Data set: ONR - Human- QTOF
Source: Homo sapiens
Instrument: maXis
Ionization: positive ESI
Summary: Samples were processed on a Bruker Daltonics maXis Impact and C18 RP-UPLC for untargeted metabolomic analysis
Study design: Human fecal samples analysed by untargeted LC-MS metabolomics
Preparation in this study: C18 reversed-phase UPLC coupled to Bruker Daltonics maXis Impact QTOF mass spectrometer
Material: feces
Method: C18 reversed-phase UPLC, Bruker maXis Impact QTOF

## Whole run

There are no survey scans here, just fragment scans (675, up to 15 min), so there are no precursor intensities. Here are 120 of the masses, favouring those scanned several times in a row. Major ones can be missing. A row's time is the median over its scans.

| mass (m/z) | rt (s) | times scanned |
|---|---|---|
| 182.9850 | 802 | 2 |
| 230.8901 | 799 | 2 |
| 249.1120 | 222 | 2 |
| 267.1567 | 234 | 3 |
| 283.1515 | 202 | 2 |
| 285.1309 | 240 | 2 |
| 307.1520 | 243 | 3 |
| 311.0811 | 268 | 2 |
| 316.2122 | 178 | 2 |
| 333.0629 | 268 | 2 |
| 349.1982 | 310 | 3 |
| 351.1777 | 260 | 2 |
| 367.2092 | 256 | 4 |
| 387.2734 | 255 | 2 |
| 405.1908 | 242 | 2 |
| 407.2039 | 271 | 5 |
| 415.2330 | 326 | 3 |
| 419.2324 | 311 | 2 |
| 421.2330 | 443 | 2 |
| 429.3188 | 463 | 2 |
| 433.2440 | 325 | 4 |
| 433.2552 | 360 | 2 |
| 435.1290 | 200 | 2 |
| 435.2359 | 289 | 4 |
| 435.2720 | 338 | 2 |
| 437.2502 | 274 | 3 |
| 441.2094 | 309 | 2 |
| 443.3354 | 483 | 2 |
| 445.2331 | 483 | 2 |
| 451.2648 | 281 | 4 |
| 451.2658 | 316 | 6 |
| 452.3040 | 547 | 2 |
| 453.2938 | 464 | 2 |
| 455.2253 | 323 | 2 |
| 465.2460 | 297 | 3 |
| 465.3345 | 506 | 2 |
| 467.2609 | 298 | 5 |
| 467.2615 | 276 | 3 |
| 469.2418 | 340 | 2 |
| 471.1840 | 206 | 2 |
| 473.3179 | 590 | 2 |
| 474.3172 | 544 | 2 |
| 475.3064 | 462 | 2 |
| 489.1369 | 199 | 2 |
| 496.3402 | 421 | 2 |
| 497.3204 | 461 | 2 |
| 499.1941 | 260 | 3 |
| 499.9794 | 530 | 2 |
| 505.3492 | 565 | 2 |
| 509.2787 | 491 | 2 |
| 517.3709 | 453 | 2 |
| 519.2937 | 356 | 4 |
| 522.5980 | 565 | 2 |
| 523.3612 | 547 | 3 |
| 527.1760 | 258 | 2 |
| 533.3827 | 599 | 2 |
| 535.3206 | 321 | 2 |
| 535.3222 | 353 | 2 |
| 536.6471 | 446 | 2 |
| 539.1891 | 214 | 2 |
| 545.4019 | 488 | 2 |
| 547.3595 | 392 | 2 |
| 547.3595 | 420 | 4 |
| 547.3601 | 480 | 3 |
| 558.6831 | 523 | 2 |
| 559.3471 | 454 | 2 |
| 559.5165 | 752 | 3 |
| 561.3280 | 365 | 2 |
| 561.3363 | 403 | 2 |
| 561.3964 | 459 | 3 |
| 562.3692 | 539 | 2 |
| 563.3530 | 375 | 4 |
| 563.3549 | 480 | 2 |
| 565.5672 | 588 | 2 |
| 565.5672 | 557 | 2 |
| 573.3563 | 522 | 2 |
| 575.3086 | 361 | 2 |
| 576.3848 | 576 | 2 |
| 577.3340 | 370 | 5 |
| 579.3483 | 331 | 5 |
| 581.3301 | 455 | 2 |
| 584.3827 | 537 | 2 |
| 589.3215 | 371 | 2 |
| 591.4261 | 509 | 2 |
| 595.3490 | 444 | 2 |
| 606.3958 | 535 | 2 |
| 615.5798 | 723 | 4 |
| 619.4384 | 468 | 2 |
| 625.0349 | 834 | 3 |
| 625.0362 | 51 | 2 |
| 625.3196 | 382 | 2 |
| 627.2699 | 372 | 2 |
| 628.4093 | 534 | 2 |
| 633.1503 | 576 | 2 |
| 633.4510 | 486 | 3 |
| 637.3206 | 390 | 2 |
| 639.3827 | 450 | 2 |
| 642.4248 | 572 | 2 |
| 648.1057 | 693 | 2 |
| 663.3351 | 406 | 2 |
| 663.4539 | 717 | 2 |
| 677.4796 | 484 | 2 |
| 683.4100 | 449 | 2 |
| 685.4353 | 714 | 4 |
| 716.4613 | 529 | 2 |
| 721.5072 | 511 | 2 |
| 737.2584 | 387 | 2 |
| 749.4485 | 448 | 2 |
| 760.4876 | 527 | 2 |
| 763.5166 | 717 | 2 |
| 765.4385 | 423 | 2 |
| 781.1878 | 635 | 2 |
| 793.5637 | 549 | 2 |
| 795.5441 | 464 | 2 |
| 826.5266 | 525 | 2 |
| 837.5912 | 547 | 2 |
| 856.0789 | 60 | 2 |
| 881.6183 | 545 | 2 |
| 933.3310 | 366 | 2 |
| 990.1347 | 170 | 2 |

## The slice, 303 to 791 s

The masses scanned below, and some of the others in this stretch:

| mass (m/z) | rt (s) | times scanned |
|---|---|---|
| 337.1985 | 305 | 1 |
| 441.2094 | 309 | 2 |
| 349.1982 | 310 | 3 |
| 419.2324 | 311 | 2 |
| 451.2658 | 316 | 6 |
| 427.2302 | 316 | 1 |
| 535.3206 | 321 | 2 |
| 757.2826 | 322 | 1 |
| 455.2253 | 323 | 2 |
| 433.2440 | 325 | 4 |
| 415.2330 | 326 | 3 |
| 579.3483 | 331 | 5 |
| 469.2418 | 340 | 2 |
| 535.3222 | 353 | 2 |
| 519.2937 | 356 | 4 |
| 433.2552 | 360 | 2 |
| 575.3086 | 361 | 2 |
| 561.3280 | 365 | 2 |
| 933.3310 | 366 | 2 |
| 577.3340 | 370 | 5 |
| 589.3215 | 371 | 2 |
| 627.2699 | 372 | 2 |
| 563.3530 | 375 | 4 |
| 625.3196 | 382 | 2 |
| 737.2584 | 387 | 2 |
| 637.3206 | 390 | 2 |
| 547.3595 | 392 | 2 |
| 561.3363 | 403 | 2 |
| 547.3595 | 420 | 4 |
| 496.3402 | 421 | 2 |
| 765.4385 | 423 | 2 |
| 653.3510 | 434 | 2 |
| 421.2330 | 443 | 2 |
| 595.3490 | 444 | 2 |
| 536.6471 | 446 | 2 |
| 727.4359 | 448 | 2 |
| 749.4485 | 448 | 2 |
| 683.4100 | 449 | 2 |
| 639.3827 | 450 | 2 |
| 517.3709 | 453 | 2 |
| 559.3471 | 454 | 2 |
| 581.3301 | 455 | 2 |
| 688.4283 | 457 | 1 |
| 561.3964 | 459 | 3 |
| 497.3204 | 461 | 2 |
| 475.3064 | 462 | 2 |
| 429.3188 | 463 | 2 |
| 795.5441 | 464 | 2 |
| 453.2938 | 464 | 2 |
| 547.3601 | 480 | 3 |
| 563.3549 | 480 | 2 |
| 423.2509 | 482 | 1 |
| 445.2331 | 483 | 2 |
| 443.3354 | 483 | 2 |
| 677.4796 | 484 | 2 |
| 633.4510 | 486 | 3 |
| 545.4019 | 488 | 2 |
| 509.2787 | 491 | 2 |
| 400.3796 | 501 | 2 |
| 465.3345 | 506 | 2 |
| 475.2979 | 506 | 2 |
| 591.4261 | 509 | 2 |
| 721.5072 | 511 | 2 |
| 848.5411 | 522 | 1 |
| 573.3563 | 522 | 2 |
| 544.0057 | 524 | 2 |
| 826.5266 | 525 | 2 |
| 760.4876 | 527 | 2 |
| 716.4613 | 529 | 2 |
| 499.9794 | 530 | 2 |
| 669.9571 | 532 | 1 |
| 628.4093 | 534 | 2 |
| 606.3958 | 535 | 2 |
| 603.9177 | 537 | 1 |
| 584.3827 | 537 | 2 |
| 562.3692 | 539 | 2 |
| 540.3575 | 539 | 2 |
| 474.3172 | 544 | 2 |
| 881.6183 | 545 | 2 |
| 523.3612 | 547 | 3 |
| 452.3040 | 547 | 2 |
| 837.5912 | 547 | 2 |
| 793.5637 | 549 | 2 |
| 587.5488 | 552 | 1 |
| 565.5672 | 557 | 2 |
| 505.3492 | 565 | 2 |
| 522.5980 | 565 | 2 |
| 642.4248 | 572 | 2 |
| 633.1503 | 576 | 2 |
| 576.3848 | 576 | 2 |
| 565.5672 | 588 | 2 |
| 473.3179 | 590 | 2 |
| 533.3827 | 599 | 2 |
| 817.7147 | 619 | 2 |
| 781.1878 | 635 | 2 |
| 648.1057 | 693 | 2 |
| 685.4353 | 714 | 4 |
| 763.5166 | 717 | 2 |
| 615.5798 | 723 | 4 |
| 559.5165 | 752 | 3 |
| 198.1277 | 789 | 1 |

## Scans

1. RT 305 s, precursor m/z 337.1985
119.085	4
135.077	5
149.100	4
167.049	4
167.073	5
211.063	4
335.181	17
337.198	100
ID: Best ion formula, uncertain: C17H30NaO5+. A better scan would help confirm this.

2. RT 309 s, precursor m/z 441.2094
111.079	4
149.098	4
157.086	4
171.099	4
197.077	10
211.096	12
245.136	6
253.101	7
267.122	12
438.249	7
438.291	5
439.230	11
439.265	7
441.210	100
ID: Best ion formula, uncertain: C20H34NaO9+.
Annotated peaks: m/z 441.210 C20H34NaO9+ (precursor); m/z 211.096 C11H15O4+; m/z 197.077 C8H14NaO4+; m/z 171.099 C7H16NaO3+; m/z 157.086 C8H13O3+; m/z 111.079 C5H12NaO+

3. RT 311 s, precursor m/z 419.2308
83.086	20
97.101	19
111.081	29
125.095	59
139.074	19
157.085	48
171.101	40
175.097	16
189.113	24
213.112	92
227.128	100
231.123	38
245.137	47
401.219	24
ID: Losses from the precursor: H2O to 401.219. Candidate ion formulas, none certain: C20H35O9+ 0.56. If right, neutral C20H34O9, [M+H]+. Under C20H35O9+: assigned product ions: 401.219 C20H33O8+, 245.137 C12H21O5+, 231.123 C11H19O5+, 227.128 C12H19O4+, 213.112 C11H17O4+, 189.113 C9H17O4+, 175.097 C8H15O4+, 171.101 C9H15O3+, 157.085 C8H13O3+, 139.074 C8H11O2+, 125.095 C8H13O+, 111.081 C7H11O+, 97.101 C7H13+, 83.086 C6H11+.

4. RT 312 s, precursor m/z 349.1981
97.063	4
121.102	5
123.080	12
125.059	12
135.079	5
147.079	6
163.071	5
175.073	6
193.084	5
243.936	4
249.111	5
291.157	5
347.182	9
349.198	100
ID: Best ion formula, uncertain: C18H30NaO5+. A better scan would help confirm this. (p = 0.75).
Annotated peaks: m/z 349.198 C18H30NaO5+ (precursor); m/z 249.111 C12H18NaO4+; m/z 193.084 C9H14NaO3+; m/z 175.073 C9H12NaO2+; m/z 135.079 C7H12NaO+; m/z 125.059 C7H9O2+; m/z 123.080 C8H11O+; m/z 121.102 C9H13+

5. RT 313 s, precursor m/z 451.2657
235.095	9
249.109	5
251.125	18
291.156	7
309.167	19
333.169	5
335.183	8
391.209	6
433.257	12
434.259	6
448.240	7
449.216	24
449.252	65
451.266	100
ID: Best ion formula, uncertain: C23H40NaO7+.

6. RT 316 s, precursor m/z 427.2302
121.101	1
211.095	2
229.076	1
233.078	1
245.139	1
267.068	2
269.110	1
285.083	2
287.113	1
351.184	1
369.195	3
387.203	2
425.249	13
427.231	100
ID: Composition C20H36NaO8+; not identified further. This ion alone may not settle the call.

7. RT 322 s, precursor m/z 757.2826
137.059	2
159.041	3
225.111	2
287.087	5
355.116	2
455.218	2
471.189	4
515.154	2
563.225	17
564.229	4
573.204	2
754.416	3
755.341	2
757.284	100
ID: Candidate ion formulas, none certain: C35H50O16P+ 0.12.

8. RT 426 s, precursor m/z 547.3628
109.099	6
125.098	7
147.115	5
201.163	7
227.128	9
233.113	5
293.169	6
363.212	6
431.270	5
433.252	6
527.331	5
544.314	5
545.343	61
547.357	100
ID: Not annotated.

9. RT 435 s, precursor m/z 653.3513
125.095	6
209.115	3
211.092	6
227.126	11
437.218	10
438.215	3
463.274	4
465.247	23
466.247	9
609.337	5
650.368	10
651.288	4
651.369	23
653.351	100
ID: Best ion formula, uncertain: C32H54NaO12+. (p = 0.57).
Annotated peaks: m/z 653.351 C32H54NaO12+ (precursor); m/z 437.218 C23H33O8+; m/z 211.092 C9H16NaO4+; m/z 125.095 C8H13O+

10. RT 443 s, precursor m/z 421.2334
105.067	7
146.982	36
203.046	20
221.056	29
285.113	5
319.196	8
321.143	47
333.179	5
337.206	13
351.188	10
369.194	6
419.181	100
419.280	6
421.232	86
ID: Composition C18H39NaO7P+; not identified further.

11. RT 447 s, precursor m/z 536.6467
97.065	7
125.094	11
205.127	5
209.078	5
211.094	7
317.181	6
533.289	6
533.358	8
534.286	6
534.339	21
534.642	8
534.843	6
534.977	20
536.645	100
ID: Likely inorganic or metal-containing ion. A better scan would help confirm this. (p = 0.75)

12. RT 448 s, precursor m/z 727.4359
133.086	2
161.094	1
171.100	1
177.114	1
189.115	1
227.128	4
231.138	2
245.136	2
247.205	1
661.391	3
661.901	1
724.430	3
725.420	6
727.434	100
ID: Low-mass fragments fit 133.086 C6H13O3+. Commonly read as 133.086 (polyethylene glycol unit), though other structures fit.

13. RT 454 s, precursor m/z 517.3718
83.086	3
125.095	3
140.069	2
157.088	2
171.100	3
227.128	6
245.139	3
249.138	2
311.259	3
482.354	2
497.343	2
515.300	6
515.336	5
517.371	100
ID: Low-mass fragments fit 83.086 C6H11+.

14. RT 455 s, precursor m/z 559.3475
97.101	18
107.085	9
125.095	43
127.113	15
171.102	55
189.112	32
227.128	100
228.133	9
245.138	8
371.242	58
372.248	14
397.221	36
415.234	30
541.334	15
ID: Best ion formula, uncertain: C29H51O10+.
Annotated peaks: m/z 541.334 C29H49O9+ (H2O lost); m/z 415.234 C21H35O8+; m/z 397.221 C21H33O7+; m/z 371.242 C20H35O6+; m/z 245.138 C12H21O5+; m/z 227.128 C12H19O4+; m/z 189.112 C9H17O4+; m/z 171.102 C9H15O3+; m/z 127.113 C8H15O+; m/z 125.095 C8H13O+; m/z 107.085 C8H11+; m/z 97.101 C7H13+

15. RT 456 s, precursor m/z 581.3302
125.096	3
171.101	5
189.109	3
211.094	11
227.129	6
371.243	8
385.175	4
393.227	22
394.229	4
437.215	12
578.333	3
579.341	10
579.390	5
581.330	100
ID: Best ion formula, uncertain: C29H50NaO10+.
Annotated peaks: m/z 581.330 C29H50NaO10+ (precursor); m/z 437.215 C21H34NaO8+; m/z 371.243 C20H35O6+; m/z 227.129 C12H19O4+; m/z 211.094 C9H16NaO4+; m/z 171.101 C9H15O3+; m/z 125.096 C8H13O+

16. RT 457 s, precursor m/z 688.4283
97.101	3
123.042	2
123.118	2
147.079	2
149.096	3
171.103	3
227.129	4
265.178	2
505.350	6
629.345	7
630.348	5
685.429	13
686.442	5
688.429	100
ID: Low-mass fragments fit 97.101 C7H13+.

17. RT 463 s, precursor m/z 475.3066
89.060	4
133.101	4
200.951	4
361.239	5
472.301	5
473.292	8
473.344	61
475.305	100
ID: Low-mass fragments fit 133.101 C10H13+, 89.060 C4H9O2+.

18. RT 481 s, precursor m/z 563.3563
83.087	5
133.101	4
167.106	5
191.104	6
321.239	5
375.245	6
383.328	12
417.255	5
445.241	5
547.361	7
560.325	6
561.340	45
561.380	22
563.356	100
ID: Best ion formula, uncertain: C30H52NaO8+.

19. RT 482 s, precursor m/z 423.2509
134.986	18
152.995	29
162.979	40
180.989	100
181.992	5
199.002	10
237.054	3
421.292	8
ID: Tentatively dibutyl 2-dibutoxyphosphorylbutanedioate, CCCCOC(=O)CC(C(=O)OCCCC)P(=O)(OCCCC)OCCCC (C20H39O7P, [M+H]+). (p = 0.64). Likely class: Organic phosphonic acids and derivatives.
Chance of each structure for C20H39O7P [M+H]+: dibutyl 2-dibutoxyphosphorylbutanedioate, CCCCOC(=O)CC(C(=O)OCCCC)P(=O)(OCCCC)OCCCC: 0.64; something else: 0.36
Annotated peaks: m/z 180.989 C4H6O6P+; m/z 162.979 C4H4O5P+; m/z 152.995 C3H6O5P+

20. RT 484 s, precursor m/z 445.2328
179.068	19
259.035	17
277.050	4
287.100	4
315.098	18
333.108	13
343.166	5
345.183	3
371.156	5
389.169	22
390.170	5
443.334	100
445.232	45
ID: Elutes with scan 19, and the two masses fit one molecule, C20H39O7P, as [M+H]+ there and [M+Na]+ here. That would make the ion C20H39NaO7P+.

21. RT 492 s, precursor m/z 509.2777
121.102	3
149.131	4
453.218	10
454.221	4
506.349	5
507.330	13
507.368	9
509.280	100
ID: Composition C29H43NaO4P+; not identified further. This ion alone may not settle the call.

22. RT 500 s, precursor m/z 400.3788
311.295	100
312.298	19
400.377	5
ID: Composition C24H50NO3+; not identified further. (p = 0.99).
Chance of each structure for C24H50NO3 [M]+: 2-hydroxyethyl-dimethyl-(2-octadecanoyloxyethyl)azanium, CCCCCCCCCCCCCCCCCC(=O)OCC[N+](C)(C)CCO: 0.46; something else: 0.54
Annotated peaks: m/z 400.377 C24H50NO3+ (precursor); m/z 311.295 C20H39O2+ (C4H11NO lost)

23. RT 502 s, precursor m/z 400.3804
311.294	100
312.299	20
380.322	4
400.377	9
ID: [M]+ of C24H50NO3; a weak lead is 2-hydroxyethyl-dimethyl-(2-octadecanoyloxyethyl)azanium, CCCCCCCCCCCCCCCCCC(=O)OCC[N+](C)(C)CCO or something close to it. (p = 0.59).
Annotated peaks: m/z 400.377 C24H50NO3+ (precursor); m/z 311.294 C20H39O2+ (C4H11NO lost)

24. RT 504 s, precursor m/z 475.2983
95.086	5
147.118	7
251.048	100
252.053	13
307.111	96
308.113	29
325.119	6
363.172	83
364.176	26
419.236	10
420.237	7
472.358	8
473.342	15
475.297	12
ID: Likely formula C28H43O4P ([M+H]+, ion C28H44O4P+). (p = 0.90). Likely class: Organic phosphoric acids and derivatives.
Annotated peaks: m/z 475.297 C28H44O4P+ (precursor); m/z 419.236 C24H36O4P+ (C4H8 lost); m/z 363.172 C20H28O4P+; m/z 307.111 C16H20O4P+; m/z 95.086 C7H11+

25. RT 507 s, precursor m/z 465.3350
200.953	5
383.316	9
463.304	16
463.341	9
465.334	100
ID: Best ion formula, uncertain: C29H46NaO3+. This ion alone may not settle the call.

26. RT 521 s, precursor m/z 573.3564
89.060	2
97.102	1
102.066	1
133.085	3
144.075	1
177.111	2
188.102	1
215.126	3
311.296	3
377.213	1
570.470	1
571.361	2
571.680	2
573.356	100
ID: Low-mass fragments fit 144.075 C5H10N3O2+, 97.102 C7H13+, 89.060 C4H9O2+. Commonly read as 89.060 (polyethylene glycol unit), though other structures fit.

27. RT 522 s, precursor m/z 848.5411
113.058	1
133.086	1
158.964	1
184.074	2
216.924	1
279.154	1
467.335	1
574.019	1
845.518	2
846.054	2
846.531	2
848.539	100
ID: Best ion formula, uncertain: C45H80NNaO10P+.

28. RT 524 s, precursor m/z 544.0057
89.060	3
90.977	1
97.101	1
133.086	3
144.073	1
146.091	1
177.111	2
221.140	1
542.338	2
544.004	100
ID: Low-mass fragments fit 146.091 C5H12N3O2+, 97.101 C7H13+, 89.060 C4H9O2+. Commonly read as 89.060 (polyethylene glycol unit), though other structures fit.

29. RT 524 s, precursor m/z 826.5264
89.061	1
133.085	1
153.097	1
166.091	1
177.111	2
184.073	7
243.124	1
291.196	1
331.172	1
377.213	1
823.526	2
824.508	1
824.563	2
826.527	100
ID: Best ion formula, uncertain: C44H77NO11P+. (p = 0.51).
Annotated peaks: m/z 826.527 C44H77NO11P+ (precursor); m/z 331.172 C16H27O7+; m/z 291.196 C18H27O3+; m/z 243.124 C12H19O5+; m/z 184.073 C5H15NO4P+

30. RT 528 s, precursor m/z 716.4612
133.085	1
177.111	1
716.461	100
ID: [M+NH4]+ of C34H66O12S; probably CCCCCCCCC=CCCCCCCCCOCCOCCOCCOCCOCCOCCOCCOC(=O)CS(=O)(=O)O or a near isomer. (p = 0.83).
Annotated peaks: m/z 716.461 C34H70NO12S+ (precursor); m/z 177.111 C8H17O4+; m/z 133.085 C6H13O3+

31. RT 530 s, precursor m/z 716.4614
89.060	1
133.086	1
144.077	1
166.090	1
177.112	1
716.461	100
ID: Best ion formula, uncertain: C34H70NO12S+. A better scan would help confirm this. (p = 0.79).
Annotated peaks: m/z 716.461 C34H70NO12S+ (precursor); m/z 177.112 C8H17O4+; m/z 166.090 C6H16NO2S+; m/z 133.086 C6H13O3+; m/z 89.060 C4H9O2+

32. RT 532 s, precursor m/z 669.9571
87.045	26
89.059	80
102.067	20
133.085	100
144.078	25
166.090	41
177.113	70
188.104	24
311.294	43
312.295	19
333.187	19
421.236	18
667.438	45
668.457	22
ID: Low-mass fragments fit 89.059 C4H9O2+. Commonly read as 89.059 (polyethylene glycol unit), though other structures fit.

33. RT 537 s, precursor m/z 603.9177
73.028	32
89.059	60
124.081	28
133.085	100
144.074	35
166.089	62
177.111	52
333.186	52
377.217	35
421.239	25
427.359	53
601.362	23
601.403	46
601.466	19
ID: Low-mass fragments fit 89.059 C4H9O2+, 73.028 C3H5O2+. Commonly read as 89.059 (polyethylene glycol unit), though other structures fit.

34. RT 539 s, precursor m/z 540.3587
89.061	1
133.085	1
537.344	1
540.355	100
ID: Best ion formula, uncertain: C26H54NO8S+. A better scan would help confirm this.

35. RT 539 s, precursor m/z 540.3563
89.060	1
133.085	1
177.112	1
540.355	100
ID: [M+NH4]+ of C26H50O8S; a weak lead is CCCCCCCCC=CCCCCCCCCOCCOCCOCCOC(=O)CS(=O)(=O)O or something close to it. A better scan would help confirm this. (p = 0.60).
Annotated peaks: m/z 540.355 C26H54NO8S+ (precursor); m/z 177.112 C8H17O4+; m/z 133.085 C6H13O3+; m/z 89.060 C4H9O2+

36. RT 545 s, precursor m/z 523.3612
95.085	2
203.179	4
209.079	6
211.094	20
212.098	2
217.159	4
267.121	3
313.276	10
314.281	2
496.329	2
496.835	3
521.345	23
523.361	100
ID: Composition C28H52NaO7+; not identified further.

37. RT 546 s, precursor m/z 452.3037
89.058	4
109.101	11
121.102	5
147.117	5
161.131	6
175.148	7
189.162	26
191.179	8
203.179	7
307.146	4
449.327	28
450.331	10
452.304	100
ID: Low-mass fragments fit 147.117 C11H15+, 121.102 C9H13+, 109.101 C8H13+, 89.058 C4H9O2+. Commonly read as 89.058 (polyethylene glycol unit), though other structures fit.

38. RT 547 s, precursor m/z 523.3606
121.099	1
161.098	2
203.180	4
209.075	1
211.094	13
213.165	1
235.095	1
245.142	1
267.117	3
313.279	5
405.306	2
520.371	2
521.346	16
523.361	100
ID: Composition C28H52NaO7+; not identified further.

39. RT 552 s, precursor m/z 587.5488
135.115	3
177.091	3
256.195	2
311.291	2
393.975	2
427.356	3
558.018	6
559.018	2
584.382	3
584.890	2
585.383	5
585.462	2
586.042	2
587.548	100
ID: Best ion formula, uncertain: C36H72N2NaO2+. This ion alone may not settle the call.

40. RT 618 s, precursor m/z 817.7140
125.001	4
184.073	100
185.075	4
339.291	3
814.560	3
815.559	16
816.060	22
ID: Lipid: SM 42:0;O2 (C47H97N2O6P, [M+H]+).
Annotated peaks: m/z 184.073 C5H15NO4P+

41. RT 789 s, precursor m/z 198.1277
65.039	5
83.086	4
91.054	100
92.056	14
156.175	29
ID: Composition C14H16N+; not identified further. (p = 0.99).
Annotated peaks: m/z 91.054 C7H7+; m/z 83.086 C6H11+; m/z 65.039 C5H5+

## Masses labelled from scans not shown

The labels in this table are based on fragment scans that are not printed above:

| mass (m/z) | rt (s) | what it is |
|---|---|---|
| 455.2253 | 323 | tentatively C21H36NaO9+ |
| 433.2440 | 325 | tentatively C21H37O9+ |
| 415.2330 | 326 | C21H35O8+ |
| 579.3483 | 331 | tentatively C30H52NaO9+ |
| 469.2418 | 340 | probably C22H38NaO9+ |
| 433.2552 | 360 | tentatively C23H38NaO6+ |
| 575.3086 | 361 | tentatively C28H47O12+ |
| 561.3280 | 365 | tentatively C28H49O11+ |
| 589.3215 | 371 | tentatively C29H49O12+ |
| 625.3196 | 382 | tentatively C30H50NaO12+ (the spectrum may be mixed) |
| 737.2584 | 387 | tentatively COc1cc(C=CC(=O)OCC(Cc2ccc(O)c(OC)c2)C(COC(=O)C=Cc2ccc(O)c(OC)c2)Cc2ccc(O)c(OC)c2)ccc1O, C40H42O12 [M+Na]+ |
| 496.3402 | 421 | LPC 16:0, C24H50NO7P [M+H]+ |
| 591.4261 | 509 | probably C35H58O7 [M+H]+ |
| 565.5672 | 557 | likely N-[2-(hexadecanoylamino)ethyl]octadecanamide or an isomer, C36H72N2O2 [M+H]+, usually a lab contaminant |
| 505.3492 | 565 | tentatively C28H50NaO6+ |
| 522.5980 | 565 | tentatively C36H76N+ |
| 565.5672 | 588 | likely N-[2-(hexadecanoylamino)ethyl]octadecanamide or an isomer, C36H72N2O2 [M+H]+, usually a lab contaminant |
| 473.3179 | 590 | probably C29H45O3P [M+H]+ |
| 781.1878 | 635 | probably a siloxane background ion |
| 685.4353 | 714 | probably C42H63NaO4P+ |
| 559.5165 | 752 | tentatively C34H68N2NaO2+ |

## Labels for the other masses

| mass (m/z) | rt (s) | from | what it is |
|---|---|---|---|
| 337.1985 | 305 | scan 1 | tentatively C17H30NaO5+ |
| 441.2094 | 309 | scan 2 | tentatively C20H34NaO9+ |
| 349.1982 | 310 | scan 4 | tentatively C18H30NaO5+ |
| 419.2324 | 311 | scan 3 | unlabelled |
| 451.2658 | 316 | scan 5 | tentatively C23H40NaO7+ |
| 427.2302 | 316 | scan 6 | probably C20H36NaO8+ |
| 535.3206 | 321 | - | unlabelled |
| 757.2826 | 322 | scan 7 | unlabelled |
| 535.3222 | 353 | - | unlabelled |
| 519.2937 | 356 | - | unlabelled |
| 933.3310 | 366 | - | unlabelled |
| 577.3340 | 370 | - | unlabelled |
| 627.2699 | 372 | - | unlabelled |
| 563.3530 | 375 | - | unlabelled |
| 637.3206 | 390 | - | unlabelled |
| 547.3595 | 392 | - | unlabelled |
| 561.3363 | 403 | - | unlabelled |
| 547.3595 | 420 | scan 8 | unlabelled |
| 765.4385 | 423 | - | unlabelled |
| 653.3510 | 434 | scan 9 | tentatively C32H54NaO12+ |
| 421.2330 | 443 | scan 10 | probably C18H39NaO7P+ |
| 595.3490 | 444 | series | likely a PEG-type polymer or detergent, one of a series with steps of C2H4O |
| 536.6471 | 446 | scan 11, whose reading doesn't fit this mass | likely a PEG-type polymer or detergent, one of a series with steps of C2H4O |
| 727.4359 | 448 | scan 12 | unlabelled |
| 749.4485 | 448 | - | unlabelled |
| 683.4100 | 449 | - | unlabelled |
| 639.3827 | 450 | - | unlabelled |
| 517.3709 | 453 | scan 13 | unlabelled |
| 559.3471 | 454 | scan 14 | tentatively C29H51O10+ |
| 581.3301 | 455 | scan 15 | tentatively C29H50NaO10+ |
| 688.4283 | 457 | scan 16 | unlabelled |
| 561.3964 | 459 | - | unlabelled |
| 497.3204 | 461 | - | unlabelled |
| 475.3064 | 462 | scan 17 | unlabelled |
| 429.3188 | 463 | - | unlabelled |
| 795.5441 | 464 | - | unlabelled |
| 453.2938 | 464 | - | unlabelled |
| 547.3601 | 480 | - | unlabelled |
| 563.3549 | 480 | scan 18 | tentatively C30H52NaO8+ |
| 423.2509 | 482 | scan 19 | tentatively dibutyl 2-dibutoxyphosphorylbutanedioate, C20H39O7P [M+H]+, usually a lab contaminant |
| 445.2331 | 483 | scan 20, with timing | probably [M+Na]+ of the molecule that gives 423.2509 (tentatively dibutyl 2-dibutoxyphosphorylbutanedioate), usually a lab contaminant |
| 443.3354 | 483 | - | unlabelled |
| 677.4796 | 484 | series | likely a PEG-type polymer or detergent, one of a series with steps of C2H4O |
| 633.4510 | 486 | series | likely a PEG-type polymer or detergent, one of a series with steps of C2H4O |
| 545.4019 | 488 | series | likely a PEG-type polymer or detergent, one of a series with steps of C2H4O |
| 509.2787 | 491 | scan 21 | probably C29H43NaO4P+ |
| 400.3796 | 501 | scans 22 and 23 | tentatively 2-hydroxyethyl-dimethyl-(2-octadecanoyloxyethyl)azanium or an isomer, C24H50NO3 [M]+, usually a lab contaminant |
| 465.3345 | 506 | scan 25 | tentatively C29H46NaO3+ |
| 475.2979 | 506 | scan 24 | probably C28H43O4P [M+H]+ |
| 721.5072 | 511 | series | likely a PEG-type polymer or detergent, one of a series with steps of C2H4O |
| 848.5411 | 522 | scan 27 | tentatively C45H80NNaO10P+, in a PEG-type series, so probably a contaminant |
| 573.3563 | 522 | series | likely a PEG-type polymer or detergent, one of a series with steps of C2H4O |
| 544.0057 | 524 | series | likely a PEG-type polymer or detergent, one of a series with steps of C2H4O |
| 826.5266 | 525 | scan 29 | tentatively C44H77NO11P+, in a PEG-type series, so probably a contaminant |
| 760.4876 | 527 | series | likely a PEG-type polymer or detergent, one of a series with steps of C2H4O |
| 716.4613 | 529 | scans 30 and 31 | likely CCCCCCCCC=CCCCCCCCCOCCOCCOCCOCCOCCOCCOCCOC(=O)CS(=O)(=O)O or an isomer, C34H66O12S [M+NH4]+, usually a lab contaminant |
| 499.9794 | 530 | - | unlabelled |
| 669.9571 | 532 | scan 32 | unlabelled |
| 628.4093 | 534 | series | likely a PEG-type polymer or detergent, one of a series with steps of C2H4O |
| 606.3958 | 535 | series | likely a PEG-type polymer or detergent, one of a series with steps of C2H4O |
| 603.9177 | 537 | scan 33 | unlabelled |
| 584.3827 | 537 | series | likely a PEG-type polymer or detergent, one of a series with steps of C2H4O |
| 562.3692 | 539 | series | likely a PEG-type polymer or detergent, one of a series with steps of C2H4O |
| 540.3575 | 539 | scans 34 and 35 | tentatively CCCCCCCCC=CCCCCCCCCOCCOCCOCCOC(=O)CS(=O)(=O)O or an isomer, C26H50O8S [M+NH4]+, usually a lab contaminant |
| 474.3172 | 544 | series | likely a PEG-type polymer or detergent, one of a series with steps of C2H4O |
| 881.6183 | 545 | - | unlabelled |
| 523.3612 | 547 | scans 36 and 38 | probably C28H52NaO7+ |
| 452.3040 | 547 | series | likely a PEG-type polymer or detergent, one of a series with steps of C2H4O |
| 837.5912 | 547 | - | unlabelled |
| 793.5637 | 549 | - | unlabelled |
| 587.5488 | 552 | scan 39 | tentatively C36H72N2NaO2+ |
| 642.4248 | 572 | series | likely a PEG-type polymer or detergent, one of a series with steps of C2H4O |
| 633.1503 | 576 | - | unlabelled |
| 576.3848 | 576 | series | likely a PEG-type polymer or detergent, one of a series with steps of C2H4O |
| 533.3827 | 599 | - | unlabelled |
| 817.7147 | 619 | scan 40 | SM 42:0;O2, C47H97N2O6P [M+H]+ |
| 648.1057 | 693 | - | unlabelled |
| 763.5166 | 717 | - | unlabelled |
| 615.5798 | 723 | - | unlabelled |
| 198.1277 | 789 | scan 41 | C14H16N+ |

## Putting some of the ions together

- At 482 s, 2 masses probably come from one molecule, tentatively dibutyl 2-dibutoxyphosphorylbutanedioate (C20H39O7P), usually a lab contaminant: 423.2509 [M+H]+ and 445.2331 [M+Na]+.